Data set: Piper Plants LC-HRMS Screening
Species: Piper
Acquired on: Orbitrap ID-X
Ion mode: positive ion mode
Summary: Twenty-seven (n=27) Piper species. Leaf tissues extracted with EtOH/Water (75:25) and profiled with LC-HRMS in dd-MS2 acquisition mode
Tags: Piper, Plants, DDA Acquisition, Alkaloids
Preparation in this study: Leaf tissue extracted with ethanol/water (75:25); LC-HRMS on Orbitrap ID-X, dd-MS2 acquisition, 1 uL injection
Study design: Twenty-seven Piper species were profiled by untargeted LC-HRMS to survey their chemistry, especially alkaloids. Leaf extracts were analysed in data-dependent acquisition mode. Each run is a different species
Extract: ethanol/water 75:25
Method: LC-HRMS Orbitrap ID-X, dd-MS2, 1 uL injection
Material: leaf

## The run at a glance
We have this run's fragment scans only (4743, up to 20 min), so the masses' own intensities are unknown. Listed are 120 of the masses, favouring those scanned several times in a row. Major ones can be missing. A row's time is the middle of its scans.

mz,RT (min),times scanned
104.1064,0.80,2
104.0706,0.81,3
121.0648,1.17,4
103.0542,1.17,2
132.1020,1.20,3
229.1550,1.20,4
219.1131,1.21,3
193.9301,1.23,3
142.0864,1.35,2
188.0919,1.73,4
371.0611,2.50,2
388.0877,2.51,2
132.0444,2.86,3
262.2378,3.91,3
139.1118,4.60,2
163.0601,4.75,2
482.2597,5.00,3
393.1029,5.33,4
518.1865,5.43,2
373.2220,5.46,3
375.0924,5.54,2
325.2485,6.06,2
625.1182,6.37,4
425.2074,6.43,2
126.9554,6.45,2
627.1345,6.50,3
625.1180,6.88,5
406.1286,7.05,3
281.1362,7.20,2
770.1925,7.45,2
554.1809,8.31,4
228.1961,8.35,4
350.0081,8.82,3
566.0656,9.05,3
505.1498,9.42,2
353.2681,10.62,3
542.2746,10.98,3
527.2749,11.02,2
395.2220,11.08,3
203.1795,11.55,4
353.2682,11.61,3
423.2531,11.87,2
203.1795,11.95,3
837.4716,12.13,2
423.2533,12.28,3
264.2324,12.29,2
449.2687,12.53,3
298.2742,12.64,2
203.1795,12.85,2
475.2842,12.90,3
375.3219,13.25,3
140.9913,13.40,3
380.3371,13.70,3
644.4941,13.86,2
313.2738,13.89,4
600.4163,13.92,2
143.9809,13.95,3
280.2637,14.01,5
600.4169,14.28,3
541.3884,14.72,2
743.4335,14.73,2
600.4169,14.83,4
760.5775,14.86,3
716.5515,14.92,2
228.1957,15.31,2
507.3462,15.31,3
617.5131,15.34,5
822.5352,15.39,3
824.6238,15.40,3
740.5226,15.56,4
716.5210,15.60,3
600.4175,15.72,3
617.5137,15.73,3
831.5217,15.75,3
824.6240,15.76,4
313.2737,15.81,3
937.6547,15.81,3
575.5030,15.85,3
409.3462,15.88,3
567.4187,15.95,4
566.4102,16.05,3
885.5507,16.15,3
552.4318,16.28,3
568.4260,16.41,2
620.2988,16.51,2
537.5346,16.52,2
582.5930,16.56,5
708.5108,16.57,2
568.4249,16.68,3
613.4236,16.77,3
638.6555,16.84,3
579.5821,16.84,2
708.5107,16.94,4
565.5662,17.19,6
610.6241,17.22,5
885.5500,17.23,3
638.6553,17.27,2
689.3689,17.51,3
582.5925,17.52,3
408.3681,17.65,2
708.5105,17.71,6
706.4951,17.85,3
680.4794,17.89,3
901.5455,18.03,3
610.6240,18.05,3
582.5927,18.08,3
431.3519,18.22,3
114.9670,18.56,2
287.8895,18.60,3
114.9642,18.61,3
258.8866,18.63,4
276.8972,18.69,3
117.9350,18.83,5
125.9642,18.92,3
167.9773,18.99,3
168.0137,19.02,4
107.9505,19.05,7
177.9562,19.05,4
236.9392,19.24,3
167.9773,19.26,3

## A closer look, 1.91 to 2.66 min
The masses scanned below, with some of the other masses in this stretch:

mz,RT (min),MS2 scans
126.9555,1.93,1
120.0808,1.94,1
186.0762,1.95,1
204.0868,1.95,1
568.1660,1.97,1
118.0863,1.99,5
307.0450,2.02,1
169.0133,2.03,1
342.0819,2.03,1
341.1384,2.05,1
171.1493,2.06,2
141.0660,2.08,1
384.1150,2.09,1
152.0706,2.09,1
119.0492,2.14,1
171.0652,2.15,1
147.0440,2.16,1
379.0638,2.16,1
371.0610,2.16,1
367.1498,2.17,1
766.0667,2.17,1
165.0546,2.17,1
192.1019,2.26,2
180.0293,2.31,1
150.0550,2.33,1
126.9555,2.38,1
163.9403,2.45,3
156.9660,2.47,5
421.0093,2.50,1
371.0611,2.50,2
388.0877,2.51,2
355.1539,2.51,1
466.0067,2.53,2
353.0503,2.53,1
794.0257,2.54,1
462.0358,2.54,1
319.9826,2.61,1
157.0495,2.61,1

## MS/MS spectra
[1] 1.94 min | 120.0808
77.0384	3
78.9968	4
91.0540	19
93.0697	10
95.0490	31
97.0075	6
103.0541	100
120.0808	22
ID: Composition C8H10N+; not identified further. Estimated probability 1.00.
Peak assignments:
- 91.0540: C7H7+ (CH3N lost)
- 93.0697: C7H9+ (HCN lost)
- 103.0541: C8H7+ (NH3 lost)
- 120.0808: C8H10N+ (precursor)

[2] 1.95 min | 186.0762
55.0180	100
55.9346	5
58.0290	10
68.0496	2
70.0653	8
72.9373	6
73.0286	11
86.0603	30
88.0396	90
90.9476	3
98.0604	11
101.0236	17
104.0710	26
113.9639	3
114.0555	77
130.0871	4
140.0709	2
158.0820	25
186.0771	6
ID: Composition C8H12NO4+; not identified further. Estimated probability 1.00.
Peak assignments:
- 55.0180: C3H3O+
- 58.0290: C2H4NO+
- 70.0653: C4H8N+
- 73.0286: C3H5O2+
- 86.0603: C4H8NO+
- 88.0396: C3H6NO2+ (C5H6O2 lost)
- 98.0604: C5H8NO+ (C3H4O3 lost)
- 101.0236: C4H5O3+ (C4H7NO lost)
- 104.0710: C4H10NO2+ (C4H2O2 lost)
- 114.0555: C5H8NO2+ (C3H4O2 lost)
- 186.0771: C8H12NO4+ (precursor)

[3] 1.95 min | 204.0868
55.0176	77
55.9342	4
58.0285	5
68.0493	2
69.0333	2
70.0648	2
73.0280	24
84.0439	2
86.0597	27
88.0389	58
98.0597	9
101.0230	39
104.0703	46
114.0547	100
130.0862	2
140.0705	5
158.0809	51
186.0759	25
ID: Composition C8H14NO5+; not identified further. Estimated probability 1.00.
Peak assignments:
- 55.0176: C3H3O+
- 58.0285: C2H4NO+
- 73.0280: C3H5O2+
- 86.0597: C4H8NO+
- 88.0389: C3H6NO2+
- 98.0597: C5H8NO+
- 101.0230: C4H5O3+
- 104.0703: C4H10NO2+
- 114.0547: C5H8NO2+ (C3H6O3 lost)
- 140.0705: C7H10NO2+ (CH2O2 + H2O lost)
- 158.0809: C7H12NO3+ (CH2O2 lost)
- 186.0759: C8H12NO4+ (H2O lost)

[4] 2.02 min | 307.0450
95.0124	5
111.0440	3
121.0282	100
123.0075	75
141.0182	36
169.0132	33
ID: Ion C14H11O8+, likely [M+H]+ of C14H10O8; structure open. Estimated probability 0.93.
Peak assignments:
- 95.0124: C5H3O2+
- 121.0282: C7H5O2+
- 141.0182: C6H5O4+
- 169.0132: C7H5O5+

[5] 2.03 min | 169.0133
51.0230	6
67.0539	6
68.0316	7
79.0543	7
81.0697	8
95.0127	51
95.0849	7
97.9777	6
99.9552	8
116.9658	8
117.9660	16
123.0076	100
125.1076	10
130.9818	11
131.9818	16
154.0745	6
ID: Ion C7H5O5+, likely [M+H]+ of C7H4O5; structure open. Estimated probability 0.86.
Peak assignments:
- 51.0230: C4H3+
- 95.0127: C5H3O2+ (C2H2O3 lost)

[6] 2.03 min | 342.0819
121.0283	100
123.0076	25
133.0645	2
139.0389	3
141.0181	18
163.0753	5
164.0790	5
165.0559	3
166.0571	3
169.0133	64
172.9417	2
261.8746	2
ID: Best ion formula, uncertain: C14H16NO9+. Estimated probability 0.79.
Peak assignments:
- 121.0283: C7H5O2+
- 141.0181: C6H5O4+
- 163.0753: C10H11O2+
- 169.0133: C7H5O5+

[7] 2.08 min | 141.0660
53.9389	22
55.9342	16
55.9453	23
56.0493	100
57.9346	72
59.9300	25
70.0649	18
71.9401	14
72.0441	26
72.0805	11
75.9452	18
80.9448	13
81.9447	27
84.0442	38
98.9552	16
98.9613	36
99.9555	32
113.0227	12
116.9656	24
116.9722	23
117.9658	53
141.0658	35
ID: [M+H]+ of C6H8N2O2; best candidate, uncertain: 1,3-dimethyluracil, Cn1ccc(=O)n(C)c1=O. Much of the strong signal is not assigned to this ion.

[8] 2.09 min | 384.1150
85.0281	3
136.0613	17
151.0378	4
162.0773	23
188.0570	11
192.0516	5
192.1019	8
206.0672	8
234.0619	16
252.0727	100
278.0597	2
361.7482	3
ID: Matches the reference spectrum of S-N6-succinyladenosine. Formula C14H17N5O8, ion [M+H]+, structure O=C(O)CC(Nc1ncnc2c1ncn2C1OC(CO)C(O)C1O)C(=O)O. Regioisomers cannot be ruled out by MS2.
Peak assignments:
- 85.0281: C4H5O2+
- 136.0613: C5H6N5+ protonated adenine
- 162.0773: C7H8N5+
- 188.0570: C8H6N5O+
- 192.0516: C7H6N5O2+
- 206.0672: C8H8N5O2+
- 234.0619: C9H8N5O3+
- 252.0727: C9H10N5O4+ from *n1cnc2c(NC(CC(=O)O)C(=O)O)ncnc21

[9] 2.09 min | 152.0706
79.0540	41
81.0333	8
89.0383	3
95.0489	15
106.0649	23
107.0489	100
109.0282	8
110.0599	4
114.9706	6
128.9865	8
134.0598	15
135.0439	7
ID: Composition C8H10NO2+; not identified further. Estimated probability 1.00. Likely class: Phenols.
Peak assignments:
- 79.0540: C6H7+ (C2H3NO2 lost)
- 81.0333: C5H5O+ (C3H5NO lost)
- 95.0489: C6H7O+ (C2H3NO lost)
- 106.0649: C7H8N+ (CH2O2 lost)
- 107.0489: C7H7O+ (CH3NO lost)
- 109.0282: C6H5O2+ (C2H5N lost)
- 110.0599: C6H8NO+ (C2H2O lost)
- 134.0598: C8H8NO+ (H2O lost)
- 135.0439: C8H7O2+ (NH3 lost)
Possible structures for C8H11NO3 [M+H-H2O]+ (probability):
- Norepinephrine, NCC(O)c1ccc(O)c(O)c1: 0.42
- 2-(2-amino-1-hydroxyethyl)benzene-1,4-diol, NCC(O)c1cc(O)ccc1O: 0.03
- none of these: 0.55

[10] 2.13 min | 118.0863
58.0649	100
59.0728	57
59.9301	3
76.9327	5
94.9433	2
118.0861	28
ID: Composition C5H12NO2+; not identified further. Estimated probability 1.00.
Peak assignments:
- 58.0649: C3H8N+ (C2H4O2 lost)
- 118.0861: C5H12NO2+ (precursor)

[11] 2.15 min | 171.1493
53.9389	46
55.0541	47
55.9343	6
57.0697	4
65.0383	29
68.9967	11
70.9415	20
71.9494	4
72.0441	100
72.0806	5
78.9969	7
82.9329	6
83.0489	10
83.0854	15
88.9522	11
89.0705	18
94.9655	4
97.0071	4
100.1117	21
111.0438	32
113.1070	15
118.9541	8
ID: Ion C9H19N2O+, likely [M+H]+ of C9H18N2O; structure open. Estimated probability 0.96.
Peak assignments:
- 55.0541: C4H7+
- 65.0383: C5H5+
- 72.0441: C3H6NO+ (C6H13N lost)
- 72.0806: C4H10N+ (C5H9NO lost)
- 83.0489: C5H7O+ (C4H12N2 lost)
- 83.0854: C6H11+ (C3H8N2O lost)
- 89.0705: C3H9N2O+ (C6H10 lost)
- 100.1117: C6H14N+ (C3H5NO lost)
- 113.1070: C6H13N2+ (C3H6O lost)
Possible structures for C9H18N2O [M+H]+ (probability):
- 3-Cyclohexyl-1,1-dimethylurea, CN(C)C(=O)NC1CCCCC1: 0.32
- none of these: 0.68

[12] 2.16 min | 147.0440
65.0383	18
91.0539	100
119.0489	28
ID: Composition C9H7O2+; not identified further. Estimated probability 1.00.
Peak assignments:
- 65.0383: C5H5+ (C4H2O2 lost)
- 91.0539: C7H7+ (C2O2 lost)
- 119.0489: C8H7O+ (CO lost)

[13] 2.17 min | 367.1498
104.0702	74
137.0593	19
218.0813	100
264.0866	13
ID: Best ion formula, uncertain: C17H23N2O7+. Estimated probability 0.51.
Peak assignments:
- 104.0702: C4H10NO2+
- 137.0593: C8H9O2+
- 218.0813: C12H12NO3+
- 264.0866: C13H14NO5+

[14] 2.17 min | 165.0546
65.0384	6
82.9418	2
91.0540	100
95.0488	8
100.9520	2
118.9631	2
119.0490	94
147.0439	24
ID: Composition C9H9O3+; not identified further. Estimated probability 1.00. Likely class: Cinnamic acids and derivatives.
Peak assignments:
- 65.0384: C5H5+
- 91.0540: C7H7+ (C2H2O3 lost)
- 95.0488: C6H7O+ (C3H2O2 lost)
- 119.0490: C8H7O+ (CH2O2 lost)
- 147.0439: C9H7O2+ (H2O lost)

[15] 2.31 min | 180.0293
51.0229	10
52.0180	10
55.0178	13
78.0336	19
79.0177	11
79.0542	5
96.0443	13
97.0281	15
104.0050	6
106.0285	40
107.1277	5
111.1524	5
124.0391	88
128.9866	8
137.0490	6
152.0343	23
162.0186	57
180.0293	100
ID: Composition C8H6NO4+; not identified further. Estimated probability 1.00.
Peak assignments:
- 51.0229: C4H3+
- 52.0180: C3H2N+
- 55.0178: C3H3O+
- 78.0336: C5H4N+
- 79.0177: C5H3O+
- 96.0443: C5H6NO+ (C3O3 lost)
- 97.0281: C5H5O2+ (C3HNO2 lost)
- 106.0285: C6H4NO+ (C2H2O3 lost)
- 124.0391: C6H6NO2+ (C2O2 lost)
- 152.0343: C7H6NO3+ (CO lost)
- 180.0293: C8H6NO4+ (precursor)

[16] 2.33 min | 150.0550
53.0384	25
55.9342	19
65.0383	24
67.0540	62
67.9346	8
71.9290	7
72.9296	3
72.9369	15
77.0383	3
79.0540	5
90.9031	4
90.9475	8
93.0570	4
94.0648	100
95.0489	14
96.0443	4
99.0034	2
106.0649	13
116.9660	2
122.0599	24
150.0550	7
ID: Composition C8H8NO2+; not identified further. Estimated probability 1.00. Likely class: Pyridines and derivatives.
Peak assignments:
- 53.0384: C4H5+ (C4H3NO2 lost)
- 65.0383: C5H5+ (C3H3NO2 lost)
- 67.0540: C5H7+ (C3HNO2 lost)
- 79.0540: C6H7+ (C2HNO2 lost)
- 94.0648: C6H8N+ (C2O2 lost)
- 95.0489: C6H7O+ (C2HNO lost)
- 106.0649: C7H8N+ (CO2 lost)
- 122.0599: C7H8NO+ (CO lost)
- 150.0550: C8H8NO2+ (precursor)

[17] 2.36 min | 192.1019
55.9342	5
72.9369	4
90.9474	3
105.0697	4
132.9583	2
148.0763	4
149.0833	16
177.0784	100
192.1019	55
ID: Composition C11H14NO2+; not identified further. Estimated probability 0.99.
Peak assignments:
- 148.0763: C9H10NO+ (C2H4O lost)
- 149.0833: C9H11NO+•
- 177.0784: C10H11NO2+•
- 192.1019: C11H14NO2+ (precursor)

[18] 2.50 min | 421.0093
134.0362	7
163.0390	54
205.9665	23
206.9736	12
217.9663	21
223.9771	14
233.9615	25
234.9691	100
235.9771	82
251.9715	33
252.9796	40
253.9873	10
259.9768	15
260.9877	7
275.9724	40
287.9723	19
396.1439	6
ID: Reads as inorganic or metal-containing ion. Estimated probability 0.65.

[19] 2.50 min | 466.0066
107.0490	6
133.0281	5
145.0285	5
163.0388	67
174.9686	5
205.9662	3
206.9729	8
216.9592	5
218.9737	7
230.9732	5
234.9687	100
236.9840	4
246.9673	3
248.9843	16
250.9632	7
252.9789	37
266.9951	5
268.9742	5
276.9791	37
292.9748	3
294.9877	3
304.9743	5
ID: Reads as inorganic or metal-containing ion. Estimated probability 0.80.

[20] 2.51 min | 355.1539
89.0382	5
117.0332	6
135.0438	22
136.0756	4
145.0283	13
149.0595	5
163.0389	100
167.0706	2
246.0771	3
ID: Ion C21H23O5+, likely [M+H]+ of C21H22O5; structure open. Estimated probability 0.94.
Peak assignments:
- 89.0382: C7H5+
- 117.0332: C8H5O+
- 135.0438: C8H7O2+
- 145.0283: C9H5O2+
- 149.0595: C9H9O2+
- 163.0389: C9H7O3+

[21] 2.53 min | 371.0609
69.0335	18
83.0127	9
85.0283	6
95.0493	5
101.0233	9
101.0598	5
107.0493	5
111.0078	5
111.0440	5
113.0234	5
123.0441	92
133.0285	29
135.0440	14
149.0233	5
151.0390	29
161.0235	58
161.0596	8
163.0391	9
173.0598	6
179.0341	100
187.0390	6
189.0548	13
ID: Composition C15H15O11+; not identified further. Estimated probability 0.99.
Peak assignments:
- 69.0335: C4H5O+
- 83.0127: C4H3O2+
- 85.0283: C4H5O2+
- 95.0493: C6H7O+
- 101.0233: C4H5O3+
- 101.0598: C5H9O2+
- 107.0493: C7H7O+
- 111.0078: C5H3O3+
- 111.0440: C6H7O2+
- 113.0234: C5H5O3+
- 123.0441: C7H7O2+
- 133.0285: C8H5O2+
- 135.0440: C8H7O2+
- 149.0233: C8H5O3+
- 151.0390: C8H7O3+
- 161.0235: C9H5O3+
- 161.0596: C10H9O2+
- 163.0391: C9H7O3+
- 173.0598: C11H9O2+
- 179.0341: C9H7O4+
- 187.0390: C11H7O3+
- 189.0548: C11H9O3+

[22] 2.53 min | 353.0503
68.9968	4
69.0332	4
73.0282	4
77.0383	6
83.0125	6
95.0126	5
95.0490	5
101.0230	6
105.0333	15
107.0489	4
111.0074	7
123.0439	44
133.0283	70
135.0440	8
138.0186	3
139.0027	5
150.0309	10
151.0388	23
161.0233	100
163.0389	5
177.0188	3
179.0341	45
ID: Composition C15H13O10+; not identified further. Estimated probability 0.95. Likely class: Coumarins and derivatives.
Peak assignments:
- 68.9968: C3HO2+
- 73.0282: C3H5O2+
- 77.0383: C6H5+
- 83.0125: C4H3O2+
- 95.0126: C5H3O2+
- 95.0490: C6H7O+
- 101.0230: C4H5O3+
- 105.0333: C7H5O+
- 107.0489: C7H7O+
- 111.0074: C5H3O3+
- 123.0439: C7H7O2+
- 133.0283: C8H5O2+
- 135.0440: C8H7O2+
- 150.0309: C8H6O3+•
- 151.0388: C8H7O3+
- 161.0233: C9H5O3+
- 163.0389: C9H7O3+
- 179.0341: C9H7O4+

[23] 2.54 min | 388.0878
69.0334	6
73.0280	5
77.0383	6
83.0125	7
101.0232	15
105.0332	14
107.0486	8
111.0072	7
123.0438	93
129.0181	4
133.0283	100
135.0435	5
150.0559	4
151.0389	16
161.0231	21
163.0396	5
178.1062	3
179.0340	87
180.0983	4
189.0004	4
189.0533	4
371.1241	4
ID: Composition C15H18NO11+; not identified further. Estimated probability 0.98.
Peak assignments:
- 69.0334: C4H5O+
- 73.0280: C3H5O2+
- 77.0383: C6H5+
- 83.0125: C4H3O2+
- 101.0232: C4H5O3+
- 105.0332: C7H5O+
- 107.0486: C7H7O+
- 111.0072: C5H3O3+
- 123.0438: C7H7O2+
- 129.0181: C5H5O4+
- 133.0283: C8H5O2+
- 135.0435: C8H7O2+
- 151.0389: C8H7O3+
- 161.0231: C9H5O3+
- 163.0396: C9H7O3+
- 179.0340: C9H7O4+

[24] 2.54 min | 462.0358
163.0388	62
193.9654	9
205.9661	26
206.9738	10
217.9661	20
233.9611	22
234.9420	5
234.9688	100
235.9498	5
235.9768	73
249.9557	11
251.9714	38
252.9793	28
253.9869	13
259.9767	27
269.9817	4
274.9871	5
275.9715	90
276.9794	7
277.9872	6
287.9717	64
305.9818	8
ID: Reads as inorganic or metal-containing ion. Estimated probability 0.80.

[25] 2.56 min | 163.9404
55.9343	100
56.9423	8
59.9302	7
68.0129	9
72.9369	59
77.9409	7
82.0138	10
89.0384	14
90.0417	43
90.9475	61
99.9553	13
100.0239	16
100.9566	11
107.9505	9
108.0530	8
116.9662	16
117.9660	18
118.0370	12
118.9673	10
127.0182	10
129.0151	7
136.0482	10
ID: Likely iron adduct ion: FeC2H4O5+. A better scan would help confirm this. Estimated probability 0.85.

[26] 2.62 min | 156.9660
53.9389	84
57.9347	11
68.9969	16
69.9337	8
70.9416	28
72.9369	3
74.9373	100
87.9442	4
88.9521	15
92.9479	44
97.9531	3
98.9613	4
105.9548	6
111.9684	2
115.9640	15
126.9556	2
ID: Reads as inorganic or metal-containing ion. Estimated probability 0.80.

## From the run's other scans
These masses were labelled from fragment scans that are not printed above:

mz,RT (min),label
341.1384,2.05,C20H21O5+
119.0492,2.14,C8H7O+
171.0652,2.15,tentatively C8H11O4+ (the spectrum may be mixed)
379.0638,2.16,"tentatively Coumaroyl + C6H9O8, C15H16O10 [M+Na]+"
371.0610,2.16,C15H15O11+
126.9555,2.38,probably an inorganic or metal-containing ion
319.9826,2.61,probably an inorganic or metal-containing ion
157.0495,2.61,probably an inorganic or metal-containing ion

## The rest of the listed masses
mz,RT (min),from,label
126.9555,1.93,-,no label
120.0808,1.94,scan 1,C8H10N+
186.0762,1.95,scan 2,C8H12NO4+
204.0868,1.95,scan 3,C8H14NO5+
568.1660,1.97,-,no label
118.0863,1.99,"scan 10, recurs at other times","C5H12NO2+ (perhaps background, or a peak's tail)"
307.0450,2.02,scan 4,probably C14H10O8 [M+H]+
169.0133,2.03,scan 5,probably C7H4O5 [M+H]+
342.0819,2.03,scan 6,tentatively C14H16NO9+
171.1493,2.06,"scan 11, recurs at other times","probably C9H18N2O [M+H]+ (perhaps background, or a peak's tail)"
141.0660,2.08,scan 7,"tentatively 1,3-dimethyluracil, C6H8N2O2 [M+H]+ (the spectrum may be mixed)"
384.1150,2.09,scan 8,"putatively S-N6-succinyladenosine, C14H17N5O8 [M+H]+"
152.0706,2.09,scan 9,C8H10NO2+
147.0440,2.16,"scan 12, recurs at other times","C9H7O2+ (perhaps background, or a peak's tail)"
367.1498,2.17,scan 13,tentatively C17H23N2O7+
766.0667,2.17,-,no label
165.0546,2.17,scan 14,C9H9O3+
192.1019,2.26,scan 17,C11H14NO2+
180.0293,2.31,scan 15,C8H6NO4+
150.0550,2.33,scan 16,C8H8NO2+
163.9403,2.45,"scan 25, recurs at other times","probably an iron adduct ion (perhaps background, or a peak's tail)"
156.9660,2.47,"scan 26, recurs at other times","probably an inorganic or metal-containing ion (perhaps background, or a peak's tail)"
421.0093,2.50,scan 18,probably an inorganic or metal-containing ion
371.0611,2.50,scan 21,C15H15O11+
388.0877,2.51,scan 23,C15H18NO11+
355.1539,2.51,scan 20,probably C21H22O5 [M+H]+
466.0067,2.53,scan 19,probably an inorganic or metal-containing ion
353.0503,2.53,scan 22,C15H13O10+
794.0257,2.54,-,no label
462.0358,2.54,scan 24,probably an inorganic or metal-containing ion